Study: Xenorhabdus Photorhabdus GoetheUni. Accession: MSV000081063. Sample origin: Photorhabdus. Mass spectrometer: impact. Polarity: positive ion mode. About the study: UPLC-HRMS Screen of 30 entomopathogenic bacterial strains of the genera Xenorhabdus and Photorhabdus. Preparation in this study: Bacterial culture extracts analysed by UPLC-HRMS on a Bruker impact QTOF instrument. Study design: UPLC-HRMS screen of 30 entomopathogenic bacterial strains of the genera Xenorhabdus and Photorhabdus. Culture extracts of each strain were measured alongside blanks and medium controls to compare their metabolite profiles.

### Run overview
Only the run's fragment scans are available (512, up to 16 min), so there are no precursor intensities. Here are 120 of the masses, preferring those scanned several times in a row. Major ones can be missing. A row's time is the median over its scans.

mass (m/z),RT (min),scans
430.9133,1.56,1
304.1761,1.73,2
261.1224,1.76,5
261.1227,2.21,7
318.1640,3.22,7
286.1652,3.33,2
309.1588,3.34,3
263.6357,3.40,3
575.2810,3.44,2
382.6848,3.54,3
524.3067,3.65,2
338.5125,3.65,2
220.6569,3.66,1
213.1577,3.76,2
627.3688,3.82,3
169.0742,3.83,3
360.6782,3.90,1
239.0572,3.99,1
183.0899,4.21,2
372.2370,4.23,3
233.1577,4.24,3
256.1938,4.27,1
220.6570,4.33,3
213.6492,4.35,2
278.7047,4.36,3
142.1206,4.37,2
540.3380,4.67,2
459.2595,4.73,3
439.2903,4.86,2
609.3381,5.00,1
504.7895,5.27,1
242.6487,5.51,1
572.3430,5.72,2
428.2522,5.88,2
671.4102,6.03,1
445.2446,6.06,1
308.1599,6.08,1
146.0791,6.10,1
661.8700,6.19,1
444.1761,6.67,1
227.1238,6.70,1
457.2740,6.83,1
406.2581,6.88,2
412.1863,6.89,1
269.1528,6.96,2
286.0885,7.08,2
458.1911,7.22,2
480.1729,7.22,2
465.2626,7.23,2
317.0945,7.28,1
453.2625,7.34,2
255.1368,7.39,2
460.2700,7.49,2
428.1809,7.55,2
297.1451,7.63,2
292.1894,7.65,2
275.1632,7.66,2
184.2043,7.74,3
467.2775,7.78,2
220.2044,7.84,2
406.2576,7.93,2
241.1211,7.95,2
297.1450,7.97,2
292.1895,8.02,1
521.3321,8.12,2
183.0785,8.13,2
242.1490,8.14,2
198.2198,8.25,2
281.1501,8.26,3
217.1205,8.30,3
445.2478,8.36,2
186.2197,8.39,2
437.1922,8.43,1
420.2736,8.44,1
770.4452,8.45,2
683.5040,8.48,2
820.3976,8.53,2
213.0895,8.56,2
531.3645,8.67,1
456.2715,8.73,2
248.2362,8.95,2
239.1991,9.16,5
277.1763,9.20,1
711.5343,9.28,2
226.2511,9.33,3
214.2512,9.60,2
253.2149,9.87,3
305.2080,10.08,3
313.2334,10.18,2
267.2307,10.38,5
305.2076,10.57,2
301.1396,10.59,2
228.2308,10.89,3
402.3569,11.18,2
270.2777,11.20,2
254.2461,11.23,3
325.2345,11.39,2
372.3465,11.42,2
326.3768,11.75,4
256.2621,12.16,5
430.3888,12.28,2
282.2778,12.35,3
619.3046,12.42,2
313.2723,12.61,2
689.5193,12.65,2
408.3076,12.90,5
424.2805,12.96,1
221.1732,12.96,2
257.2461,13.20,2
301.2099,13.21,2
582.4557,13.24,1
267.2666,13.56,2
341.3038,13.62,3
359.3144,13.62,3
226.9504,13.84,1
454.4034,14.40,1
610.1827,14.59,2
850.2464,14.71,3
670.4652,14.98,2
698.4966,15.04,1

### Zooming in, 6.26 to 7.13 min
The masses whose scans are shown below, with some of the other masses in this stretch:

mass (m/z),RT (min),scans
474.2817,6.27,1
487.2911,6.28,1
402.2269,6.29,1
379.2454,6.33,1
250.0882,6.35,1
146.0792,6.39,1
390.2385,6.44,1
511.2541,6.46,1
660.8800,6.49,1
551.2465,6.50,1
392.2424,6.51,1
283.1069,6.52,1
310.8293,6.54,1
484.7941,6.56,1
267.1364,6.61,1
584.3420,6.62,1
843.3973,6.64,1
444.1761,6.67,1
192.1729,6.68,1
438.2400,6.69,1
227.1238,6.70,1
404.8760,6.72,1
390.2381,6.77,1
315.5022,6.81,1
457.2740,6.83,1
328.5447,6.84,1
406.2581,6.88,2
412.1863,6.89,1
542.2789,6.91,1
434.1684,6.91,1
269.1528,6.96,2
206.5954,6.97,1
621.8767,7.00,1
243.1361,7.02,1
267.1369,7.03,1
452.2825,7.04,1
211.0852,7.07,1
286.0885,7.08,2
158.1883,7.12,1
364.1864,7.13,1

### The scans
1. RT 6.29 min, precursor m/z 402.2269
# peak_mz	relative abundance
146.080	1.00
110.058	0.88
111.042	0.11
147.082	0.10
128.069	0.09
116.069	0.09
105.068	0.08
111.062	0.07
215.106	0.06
Tentative composition C23H32NO5+. Estimated probability 0.51.
Peak assignments:
- 105.068 = C8H9+
- 110.058 = C6H8NO+
- 111.042 = C6H7O2+
- 116.069 = C5H10NO2+
- 128.069 = C6H10NO2+
- 146.080 = C6H12NO3+
- 215.106 = C14H15O2+ (loss of C9H17NO3)

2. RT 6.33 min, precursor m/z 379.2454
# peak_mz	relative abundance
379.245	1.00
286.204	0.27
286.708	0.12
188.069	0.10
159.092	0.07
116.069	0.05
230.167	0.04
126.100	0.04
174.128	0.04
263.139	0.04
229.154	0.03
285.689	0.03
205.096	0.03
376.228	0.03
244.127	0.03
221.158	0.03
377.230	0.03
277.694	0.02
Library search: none. Formula: undetermined. Small ions: 116.069 C5H10NO2+.

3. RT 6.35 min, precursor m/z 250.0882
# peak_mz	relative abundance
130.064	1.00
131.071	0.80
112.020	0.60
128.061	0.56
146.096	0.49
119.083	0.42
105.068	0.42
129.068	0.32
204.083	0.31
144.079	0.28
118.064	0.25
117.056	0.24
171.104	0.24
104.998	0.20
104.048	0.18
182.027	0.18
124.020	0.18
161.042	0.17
C13H16NO2S+; most likely C13H15NO2S as [M+H]+. No structure assigned. Estimated probability 0.86.
Peak assignments:
- 104.048 = C7H6N+ (loss of C6H10O2S)
- 104.998 = C3H5O2S+ (loss of C10H11N)
- 105.068 = C8H9+ (loss of C5H7NO2S)
- 112.020 = C5H6NS+ (loss of C8H10O2)
- 118.064 = C8H8N+ (loss of C5H8O2S)
- 119.083 = C9H11+ (loss of C4H5NO2S)
- 124.020 = C6H6NS+ (loss of C7H10O2)
- 129.068 = C10H9+ (loss of C3H7NO2S)
- 130.064 = C9H8N+ (loss of C4H8O2S)
- 144.079 = C10H10N+ (loss of C3H6O2S)
- 146.096 = C10H12N+ (loss of C3H4O2S)
- 161.042 = C10H9S+ (loss of C3H7NO2)
- 182.027 = C8H8NO2S+ (loss of C5H8)
- 204.083 = C12H14NS+ (loss of CH2O2)

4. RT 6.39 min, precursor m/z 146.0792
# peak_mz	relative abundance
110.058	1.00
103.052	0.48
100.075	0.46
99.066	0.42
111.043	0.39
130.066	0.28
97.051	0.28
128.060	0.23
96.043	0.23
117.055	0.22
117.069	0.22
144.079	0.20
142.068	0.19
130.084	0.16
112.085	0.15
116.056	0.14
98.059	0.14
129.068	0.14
Tentative composition C6H12NO3+. Estimated probability 0.82.
Peak assignments:
- 96.043 = C5H6NO+
- 98.059 = C5H8NO+ (loss of CH4O2)
- 100.075 = C5H10NO+ (loss of CH2O2)
- 110.058 = C6H8NO+ (loss of 2 H2O)
- 111.043 = C6H7O2+ (loss of H2O + NH3)
- 117.055 = C5H9O3+ (loss of CH3N)

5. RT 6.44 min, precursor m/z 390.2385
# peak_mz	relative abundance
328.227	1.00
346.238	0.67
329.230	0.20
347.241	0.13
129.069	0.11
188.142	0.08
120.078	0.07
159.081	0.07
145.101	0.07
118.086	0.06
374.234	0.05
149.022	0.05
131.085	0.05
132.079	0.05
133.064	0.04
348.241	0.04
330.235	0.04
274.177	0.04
Tentative composition C21H32N3O4+. A better scan would help confirm this.

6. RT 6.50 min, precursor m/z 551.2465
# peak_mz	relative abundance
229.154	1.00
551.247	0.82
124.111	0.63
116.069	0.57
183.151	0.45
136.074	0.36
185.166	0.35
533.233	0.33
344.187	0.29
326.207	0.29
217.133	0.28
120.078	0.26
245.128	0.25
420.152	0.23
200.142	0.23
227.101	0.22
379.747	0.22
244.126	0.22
Tentative composition C29H35N4O7+. Estimated probability 0.54.
Peak assignments:
- 116.069 = C5H10NO2+
- 120.078 = C8H10N+
- 124.111 = C8H14N+
- 136.074 = C8H10NO+
- 200.142 = C14H18N+
- 217.133 = C13H17N2O+
- 227.101 = C10H15N2O4+
- 244.126 = C10H18N3O4+
- 533.233 = C29H33N4O6+ (loss of H2O)
- 551.247 = C29H35N4O7+ precursor

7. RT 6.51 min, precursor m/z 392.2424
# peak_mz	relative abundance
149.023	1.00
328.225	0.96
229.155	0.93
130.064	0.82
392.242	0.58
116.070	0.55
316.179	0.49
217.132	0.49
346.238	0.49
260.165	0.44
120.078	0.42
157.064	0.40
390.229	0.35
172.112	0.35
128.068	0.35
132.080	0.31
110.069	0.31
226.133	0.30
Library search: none. Formula: undetermined. Neutral losses: CH2O2 to 346.238, CH2O2 + H2O to 328.225. Small ions: 116.070 C5H10NO2+.

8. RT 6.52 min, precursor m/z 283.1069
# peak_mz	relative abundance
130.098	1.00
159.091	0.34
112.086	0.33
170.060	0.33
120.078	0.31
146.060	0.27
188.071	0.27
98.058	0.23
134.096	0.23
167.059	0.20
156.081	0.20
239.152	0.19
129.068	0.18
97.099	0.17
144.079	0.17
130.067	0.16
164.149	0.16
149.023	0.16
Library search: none. Candidate ion formulas, none certain: C16H15N2O3+ 0.66. The first would be C16H14N2O3 as [M+H]+. If C16H15N2O3+: assigned ions: 170.060 C11H8NO+, 167.059 C11H7N2+, 159.091 C10H11N2+, 156.081 C11H10N+, 149.023 C8H5O3+, 146.060 C9H8NO+, 144.079 C10H10N+, 129.068 C10H9+, 120.078 C8H10N+, 98.058 C5H8NO+.

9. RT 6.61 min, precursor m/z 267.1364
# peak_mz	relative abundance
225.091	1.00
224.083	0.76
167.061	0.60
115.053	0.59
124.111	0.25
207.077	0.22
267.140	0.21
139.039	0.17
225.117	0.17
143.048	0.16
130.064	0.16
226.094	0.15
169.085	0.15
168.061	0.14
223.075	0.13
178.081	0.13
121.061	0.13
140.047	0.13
Tentative composition C18H19O2+. Estimated probability 0.59.
Peak assignments:
- 115.053 = C9H7+ (loss of C9H12O2)
- 143.048 = C10H7O+ (loss of C8H12O)
- 207.077 = C15H11O+ (loss of C3H8O)
- 223.075 = C15H11O2+ (loss of C3H8)
- 225.091 = C15H13O2+ (loss of C3H6)

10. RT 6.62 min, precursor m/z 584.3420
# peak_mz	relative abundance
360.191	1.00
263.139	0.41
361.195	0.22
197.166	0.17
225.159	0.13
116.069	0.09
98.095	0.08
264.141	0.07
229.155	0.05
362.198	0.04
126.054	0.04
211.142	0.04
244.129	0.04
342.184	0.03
C31H46N5O6+; most likely C31H45N5O6 as [M+H]+. No structure assigned. Estimated probability 0.94. Likely class: Polypeptides.
Peak assignments:
- 98.095 = C6H12N+
- 116.069 = C5H10NO2+
- 126.054 = C6H8NO2+

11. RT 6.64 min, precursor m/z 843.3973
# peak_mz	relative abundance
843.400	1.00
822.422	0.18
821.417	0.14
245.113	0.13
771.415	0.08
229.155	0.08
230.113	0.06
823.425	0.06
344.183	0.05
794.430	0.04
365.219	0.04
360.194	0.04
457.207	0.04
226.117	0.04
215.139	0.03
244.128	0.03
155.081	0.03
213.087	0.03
C41H56N8NaO10+; most likely C41H56N8O10 as [M+Na]+. No structure assigned. This ion alone may not settle the call. Estimated probability 0.74.

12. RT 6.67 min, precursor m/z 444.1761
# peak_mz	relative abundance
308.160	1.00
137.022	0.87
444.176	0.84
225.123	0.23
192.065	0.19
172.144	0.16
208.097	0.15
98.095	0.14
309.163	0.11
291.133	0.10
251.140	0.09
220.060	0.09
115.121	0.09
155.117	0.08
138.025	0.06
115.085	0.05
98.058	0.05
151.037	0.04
[M+H]+ of C22H25N3O7, probably Photobactin, CC1OC(c2cccc(O)c2O)=NC1C(=O)NCCCCNC(=O)c1cccc(O)c1O. Estimated probability 0.76. Likely class: Benzene and substituted derivatives.
Chance of each structure for C22H25N3O7 [M+H]+:
- Photobactin, CC1OC(c2cccc(O)c2O)=NC1C(=O)NCCCCNC(=O)c1cccc(O)c1O 0.76
- other 0.24
Peak assignments:
- 98.058 = C5H8NO+
- 98.095 = C6H12N+
- 115.085 = C5H11N2O+
- 115.121 = C6H15N2+
- 137.022 = C7H5O3+
- 151.037 = C8H7O3+
- 155.117 = C8H15N2O+
- 172.144 = C8H18N3O+
- 192.065 = C10H10NO3+
- 208.097 = C11H14NO3+
- 220.060 = C11H10NO4+
- 251.140 = C18H19O+ (loss of C4H7N3O6)
- 444.176 = C22H26N3O7+ precursor

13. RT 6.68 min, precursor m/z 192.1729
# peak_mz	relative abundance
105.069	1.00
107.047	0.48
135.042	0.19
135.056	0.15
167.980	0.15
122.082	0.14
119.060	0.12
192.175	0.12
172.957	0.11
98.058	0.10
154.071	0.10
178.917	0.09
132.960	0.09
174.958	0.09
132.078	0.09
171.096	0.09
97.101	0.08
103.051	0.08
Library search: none. Formula: undetermined. Small ions: 97.101 C7H13+.

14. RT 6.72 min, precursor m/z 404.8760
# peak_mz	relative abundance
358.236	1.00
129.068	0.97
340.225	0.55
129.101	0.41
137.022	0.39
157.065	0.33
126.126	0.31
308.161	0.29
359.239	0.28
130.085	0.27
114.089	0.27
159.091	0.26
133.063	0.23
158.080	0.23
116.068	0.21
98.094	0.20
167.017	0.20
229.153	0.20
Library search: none. Formula: undetermined. Small ions: 126.126 C8H16N+, 98.094 C6H12N+.

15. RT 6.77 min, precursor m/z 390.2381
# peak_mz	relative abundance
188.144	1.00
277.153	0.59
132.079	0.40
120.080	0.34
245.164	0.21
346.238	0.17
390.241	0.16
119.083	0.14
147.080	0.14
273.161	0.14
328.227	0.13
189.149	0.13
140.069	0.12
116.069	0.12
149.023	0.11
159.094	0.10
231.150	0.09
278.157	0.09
Tentative composition C21H32N3O4+. Estimated probability 0.78.
Peak assignments:
- 116.069 = C5H10NO2+
- 119.083 = C9H11+
- 120.080 = C8H10N+
- 132.079 = C9H10N+
- 140.069 = C7H10NO2+
- 147.080 = C10H11O+
- 149.023 = C8H5O3+
- 188.144 = C13H18N+
- 245.164 = C15H21N2O+ (loss of C6H11NO3)
- 277.153 = C15H21N2O3+ (loss of C6H11NO)

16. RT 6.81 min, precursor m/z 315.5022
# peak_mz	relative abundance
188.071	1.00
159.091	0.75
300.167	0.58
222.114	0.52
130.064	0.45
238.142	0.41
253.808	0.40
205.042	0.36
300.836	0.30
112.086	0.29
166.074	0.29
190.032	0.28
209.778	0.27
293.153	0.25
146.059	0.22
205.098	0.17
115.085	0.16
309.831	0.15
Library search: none. Formula: undetermined. Small ions: 115.085 C5H11N2O+.

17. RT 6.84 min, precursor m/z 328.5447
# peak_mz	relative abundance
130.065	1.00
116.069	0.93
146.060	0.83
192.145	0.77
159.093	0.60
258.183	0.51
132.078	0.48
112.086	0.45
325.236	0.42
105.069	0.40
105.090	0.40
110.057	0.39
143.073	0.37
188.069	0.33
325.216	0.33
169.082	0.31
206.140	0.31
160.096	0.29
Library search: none. Formula: undetermined. Small ions: 116.069 C5H10NO2+, 105.090 C5H13O2+.

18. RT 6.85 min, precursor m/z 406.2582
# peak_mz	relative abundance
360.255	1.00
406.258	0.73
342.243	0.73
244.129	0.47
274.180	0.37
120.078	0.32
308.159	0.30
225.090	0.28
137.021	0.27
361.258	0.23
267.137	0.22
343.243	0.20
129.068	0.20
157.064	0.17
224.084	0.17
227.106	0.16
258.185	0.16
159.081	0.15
Tentative composition C23H36NO5+. Estimated probability 0.59.
Peak assignments:
- 120.078 = C8H10N+
- 129.068 = C10H9+
- 137.021 = C7H5O3+
- 157.064 = C11H9O+
- 159.081 = C11H11O+
- 244.129 = C15H18NO2+ (loss of C8H18O3)
- 258.185 = C17H24NO+ (loss of C6H12O4)
- 274.180 = C17H24NO2+ (loss of C6H12O3)
- 342.243 = C22H32NO2+ (loss of CH2O2 + H2O)
- 406.258 = C23H36NO5+ precursor

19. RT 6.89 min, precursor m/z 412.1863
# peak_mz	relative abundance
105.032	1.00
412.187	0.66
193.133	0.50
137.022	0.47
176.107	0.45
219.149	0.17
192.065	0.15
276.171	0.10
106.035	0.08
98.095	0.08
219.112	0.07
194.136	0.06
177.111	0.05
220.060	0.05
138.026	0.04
C22H26N3O5+; most likely C22H25N3O5 as [M+H]+. No structure assigned. Estimated probability 0.83.
Chance of each structure for C22H25N3O5 [M+H]+:
- CC1OC(c2cccc(O)c2O)=NC1C(=O)NCCCCNC(=O)c1ccccc1 (in silico) 0.22
- other 0.78
Peak assignments:
- 98.095 = C6H12N+
- 105.032 = C7H5O+
- 137.022 = C7H5O3+
- 176.107 = C11H14NO+
- 192.065 = C10H10NO3+
- 193.133 = C11H17N2O+
- 219.149 = C13H19N2O+ (loss of C9H7NO4)
- 220.060 = C11H10NO4+ (loss of C11H16N2O)
- 412.187 = C22H26N3O5+ precursor

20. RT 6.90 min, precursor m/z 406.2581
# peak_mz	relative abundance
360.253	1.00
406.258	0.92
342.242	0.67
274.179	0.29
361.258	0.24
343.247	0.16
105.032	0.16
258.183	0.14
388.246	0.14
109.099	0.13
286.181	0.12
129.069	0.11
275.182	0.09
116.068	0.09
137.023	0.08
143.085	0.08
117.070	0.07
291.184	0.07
C23H36NO5+; most likely C23H35NO5 as [M+H]+. No structure assigned. Estimated probability 0.93.
Peak assignments:
- 105.032 = C7H5O+
- 109.099 = C8H13+
- 116.068 = C5H10NO2+
- 117.070 = C9H9+
- 129.069 = C10H9+
- 137.023 = C7H5O3+
- 143.085 = C11H11+
- 258.183 = C17H24NO+ (loss of C6H12O4)
- 274.179 = C17H24NO2+ (loss of C6H12O3)
- 286.181 = C18H24NO2+ (loss of C5H12O3)
- 342.242 = C22H32NO2+ (loss of CH2O2 + H2O)
- 360.253 = C22H34NO3+ (loss of CH2O2)
- 388.246 = C23H34NO4+ (loss of H2O)
- 406.258 = C23H36NO5+ precursor

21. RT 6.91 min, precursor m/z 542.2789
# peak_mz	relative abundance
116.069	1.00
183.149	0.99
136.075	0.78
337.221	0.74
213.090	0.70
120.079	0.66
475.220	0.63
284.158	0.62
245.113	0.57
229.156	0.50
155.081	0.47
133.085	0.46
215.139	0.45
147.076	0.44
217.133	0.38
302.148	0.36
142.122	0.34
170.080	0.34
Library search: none. Formula: undetermined. Small ions: 116.069 C5H10NO2+.

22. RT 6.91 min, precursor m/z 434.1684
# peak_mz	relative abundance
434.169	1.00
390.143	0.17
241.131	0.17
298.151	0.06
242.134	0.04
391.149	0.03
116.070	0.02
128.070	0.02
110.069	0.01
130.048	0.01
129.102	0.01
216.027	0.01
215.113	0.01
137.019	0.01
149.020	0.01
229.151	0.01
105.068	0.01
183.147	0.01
Appears at about the same time as scan 19, and together they fit one molecule, C22H25N3O5, as [M+H]+ there and [M+Na]+ here. That would make the ion C22H25N3NaO5+.
Peak assignments:
- 116.070 = C5H10NO2+
- 128.070 = C6H10NO2+
- 129.102 = C6H13N2O+
- 183.147 = C10H19N2O+
- 434.169 = C22H25N3NaO5+ precursor

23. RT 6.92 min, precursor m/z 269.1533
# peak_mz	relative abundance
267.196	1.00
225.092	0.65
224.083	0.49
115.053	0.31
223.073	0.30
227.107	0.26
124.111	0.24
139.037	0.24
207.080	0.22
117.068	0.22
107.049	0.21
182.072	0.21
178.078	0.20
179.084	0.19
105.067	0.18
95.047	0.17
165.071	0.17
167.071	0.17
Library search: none. Formula: undetermined. Neutral losses: C3H6 to 227.107.

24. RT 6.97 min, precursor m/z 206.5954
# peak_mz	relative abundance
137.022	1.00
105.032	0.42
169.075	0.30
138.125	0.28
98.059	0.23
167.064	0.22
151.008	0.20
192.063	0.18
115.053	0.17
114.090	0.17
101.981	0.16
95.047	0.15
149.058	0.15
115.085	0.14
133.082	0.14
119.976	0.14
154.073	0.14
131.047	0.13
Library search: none. Formula: undetermined.

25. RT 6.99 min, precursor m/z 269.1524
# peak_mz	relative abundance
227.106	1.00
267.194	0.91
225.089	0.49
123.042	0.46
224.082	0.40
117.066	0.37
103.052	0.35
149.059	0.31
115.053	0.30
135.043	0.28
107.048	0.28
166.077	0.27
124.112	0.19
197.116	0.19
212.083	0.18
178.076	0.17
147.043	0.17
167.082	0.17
Tentative composition C18H21O2+. Estimated probability 0.57.
Peak assignments:
- 103.052 = C8H7+ (loss of C10H14O2)
- 107.048 = C7H7O+ (loss of C11H14O)
- 115.053 = C9H7+ (loss of C9H14O2)
- 123.042 = C7H7O2+ (loss of C11H14)
- 135.043 = C8H7O2+ (loss of C10H14)
- 147.043 = C9H7O2+ (loss of C9H14)
- 149.059 = C9H9O2+ (loss of C9H12)
- 225.089 = C15H13O2+ (loss of C3H8)
- 227.106 = C15H15O2+ (loss of C3H6)

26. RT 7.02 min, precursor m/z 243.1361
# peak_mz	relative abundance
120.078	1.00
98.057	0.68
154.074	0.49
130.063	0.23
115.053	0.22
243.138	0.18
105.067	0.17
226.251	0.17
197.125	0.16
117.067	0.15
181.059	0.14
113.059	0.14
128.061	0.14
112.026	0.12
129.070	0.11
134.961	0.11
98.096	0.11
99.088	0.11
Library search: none. Formula: undetermined. Small ions: 98.096 C6H12N+.

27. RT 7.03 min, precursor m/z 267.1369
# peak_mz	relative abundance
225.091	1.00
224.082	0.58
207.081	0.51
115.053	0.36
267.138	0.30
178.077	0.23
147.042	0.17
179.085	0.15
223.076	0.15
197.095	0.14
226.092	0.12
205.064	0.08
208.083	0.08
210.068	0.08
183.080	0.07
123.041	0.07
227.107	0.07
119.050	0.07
Probably not a sample metabolite as such: calcium adduct ion, CaC15H24Na+. Estimated probability 0.63.

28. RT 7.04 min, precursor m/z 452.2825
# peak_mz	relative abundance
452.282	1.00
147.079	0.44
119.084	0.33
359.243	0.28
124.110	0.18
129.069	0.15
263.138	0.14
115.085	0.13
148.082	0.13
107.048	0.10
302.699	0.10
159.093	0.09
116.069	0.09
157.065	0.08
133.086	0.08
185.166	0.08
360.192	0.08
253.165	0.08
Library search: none. Formula: undetermined. Small ions: 129.069 C10H9+, 116.069 C5H10NO2+, 115.085 C5H11N2O+.

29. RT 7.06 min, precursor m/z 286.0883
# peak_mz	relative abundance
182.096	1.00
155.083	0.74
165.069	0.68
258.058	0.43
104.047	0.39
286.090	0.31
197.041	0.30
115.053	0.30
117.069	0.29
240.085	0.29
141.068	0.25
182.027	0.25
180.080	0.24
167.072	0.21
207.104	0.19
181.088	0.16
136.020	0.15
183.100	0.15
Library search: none. Candidate ion formulas, none certain: C16H16NO2S+ 0.83. The first would be C16H15NO2S as [M+H]+. If C16H16NO2S+: assigned product ions: 258.058 C14H12NO2S+, 240.085 C15H14NS+, 197.041 C13H9S+, 182.096 C13H12N+, 182.027 C8H8NO2S+, 165.069 C13H9+, 155.083 C12H11+, 141.068 C11H9+, 136.020 C7H6NS+, 117.069 C9H9+, 115.053 C9H7+, 104.047 C7H6N+.

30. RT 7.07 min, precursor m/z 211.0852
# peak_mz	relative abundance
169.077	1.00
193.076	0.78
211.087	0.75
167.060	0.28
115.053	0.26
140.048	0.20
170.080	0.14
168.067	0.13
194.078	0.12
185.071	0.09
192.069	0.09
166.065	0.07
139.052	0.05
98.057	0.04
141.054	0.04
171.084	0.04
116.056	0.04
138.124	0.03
[M+H]+ of C13H10N2O: 1-acetyl beta carboline, CC(=O)c1nccc2c1[nH]c1ccccc12. Estimated probability 0.92. Likely class: Harmala alkaloids.
Chance of each structure for C13H10N2O [M+H]+:
- 1-acetyl beta carboline, CC(=O)c1nccc2c1[nH]c1ccccc12 0.92
- other 0.08
Peak assignments:
- 115.053 = C9H7+ (loss of C4H4N2O)
- 139.052 = C11H7+ (loss of C2H4N2O)
- 140.048 = C10H6N+ (loss of C3H5NO)
- 166.065 = C12H8N+ (loss of CH3NO)
- 167.060 = C11H7N2+ (loss of C2H4O)
- 185.071 = C11H9N2O+ (loss of C2H2)
- 193.076 = C13H9N2+ (loss of H2O)
- 211.087 = C13H11N2O+ precursor

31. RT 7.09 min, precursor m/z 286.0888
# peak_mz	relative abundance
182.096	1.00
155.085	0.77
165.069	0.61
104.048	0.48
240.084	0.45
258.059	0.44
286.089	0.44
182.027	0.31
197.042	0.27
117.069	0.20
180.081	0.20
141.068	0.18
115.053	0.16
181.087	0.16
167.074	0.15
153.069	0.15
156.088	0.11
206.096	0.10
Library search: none. Candidate ion formulas, none certain: C16H16NO2S+ 0.62. The first would be C16H15NO2S as [M+H]+. If C16H16NO2S+: assigned ions: 240.084 C15H14NS+, 197.042 C13H9S+, 182.027 C8H8NO2S+, 165.069 C13H9+, 155.085 C12H11+, 153.069 C12H9+, 141.068 C11H9+, 117.069 C9H9+, 115.053 C9H7+, 104.048 C7H6N+. Neutral losses: CH2O2 to 240.084.

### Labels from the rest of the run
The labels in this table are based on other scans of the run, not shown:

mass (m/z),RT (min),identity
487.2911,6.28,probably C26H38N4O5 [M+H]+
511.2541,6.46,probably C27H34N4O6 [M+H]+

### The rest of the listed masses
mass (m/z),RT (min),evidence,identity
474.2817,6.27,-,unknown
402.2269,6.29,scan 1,tentatively C23H32NO5+
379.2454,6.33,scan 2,unknown
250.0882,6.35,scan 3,probably C13H15NO2S [M+H]+
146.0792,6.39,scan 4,tentatively C6H12NO3+
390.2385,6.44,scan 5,tentatively C21H32N3O4+
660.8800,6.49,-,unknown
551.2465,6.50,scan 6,tentatively C29H35N4O7+
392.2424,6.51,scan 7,unknown
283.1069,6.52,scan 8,unknown
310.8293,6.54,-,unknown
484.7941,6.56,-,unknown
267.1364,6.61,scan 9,tentatively C18H19O2+
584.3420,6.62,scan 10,probably C31H45N5O6 [M+H]+
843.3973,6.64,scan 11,probably C41H56N8O10 [M+Na]+
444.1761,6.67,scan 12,"likely Photobactin, C22H25N3O7 [M+H]+"
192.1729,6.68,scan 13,unknown
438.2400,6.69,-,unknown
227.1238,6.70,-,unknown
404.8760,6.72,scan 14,unknown
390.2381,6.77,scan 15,tentatively C21H32N3O4+
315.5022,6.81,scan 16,unknown
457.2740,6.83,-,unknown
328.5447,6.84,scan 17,unknown
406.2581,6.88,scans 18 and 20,probably C23H35NO5 [M+H]+
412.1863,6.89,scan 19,probably C22H25N3O5 [M+H]+
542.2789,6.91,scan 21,unknown
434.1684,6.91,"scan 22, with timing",probably [M+Na]+ of the molecule that gives 412.1863 (C22H25N3O5)
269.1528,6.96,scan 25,tentatively C18H21O2+
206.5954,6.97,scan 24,unknown
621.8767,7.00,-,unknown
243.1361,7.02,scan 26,unknown
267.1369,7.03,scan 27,probably a calcium adduct ion
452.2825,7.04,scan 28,unknown
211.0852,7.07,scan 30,"1-acetyl beta carboline, C13H10N2O [M+H]+"
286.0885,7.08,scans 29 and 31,unknown
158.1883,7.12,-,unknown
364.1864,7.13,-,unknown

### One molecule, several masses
- At 6.89 min, 2 masses probably come from one molecule, C22H25N3O5: 412.1863 [M+H]+ and 434.1684 [M+Na]+.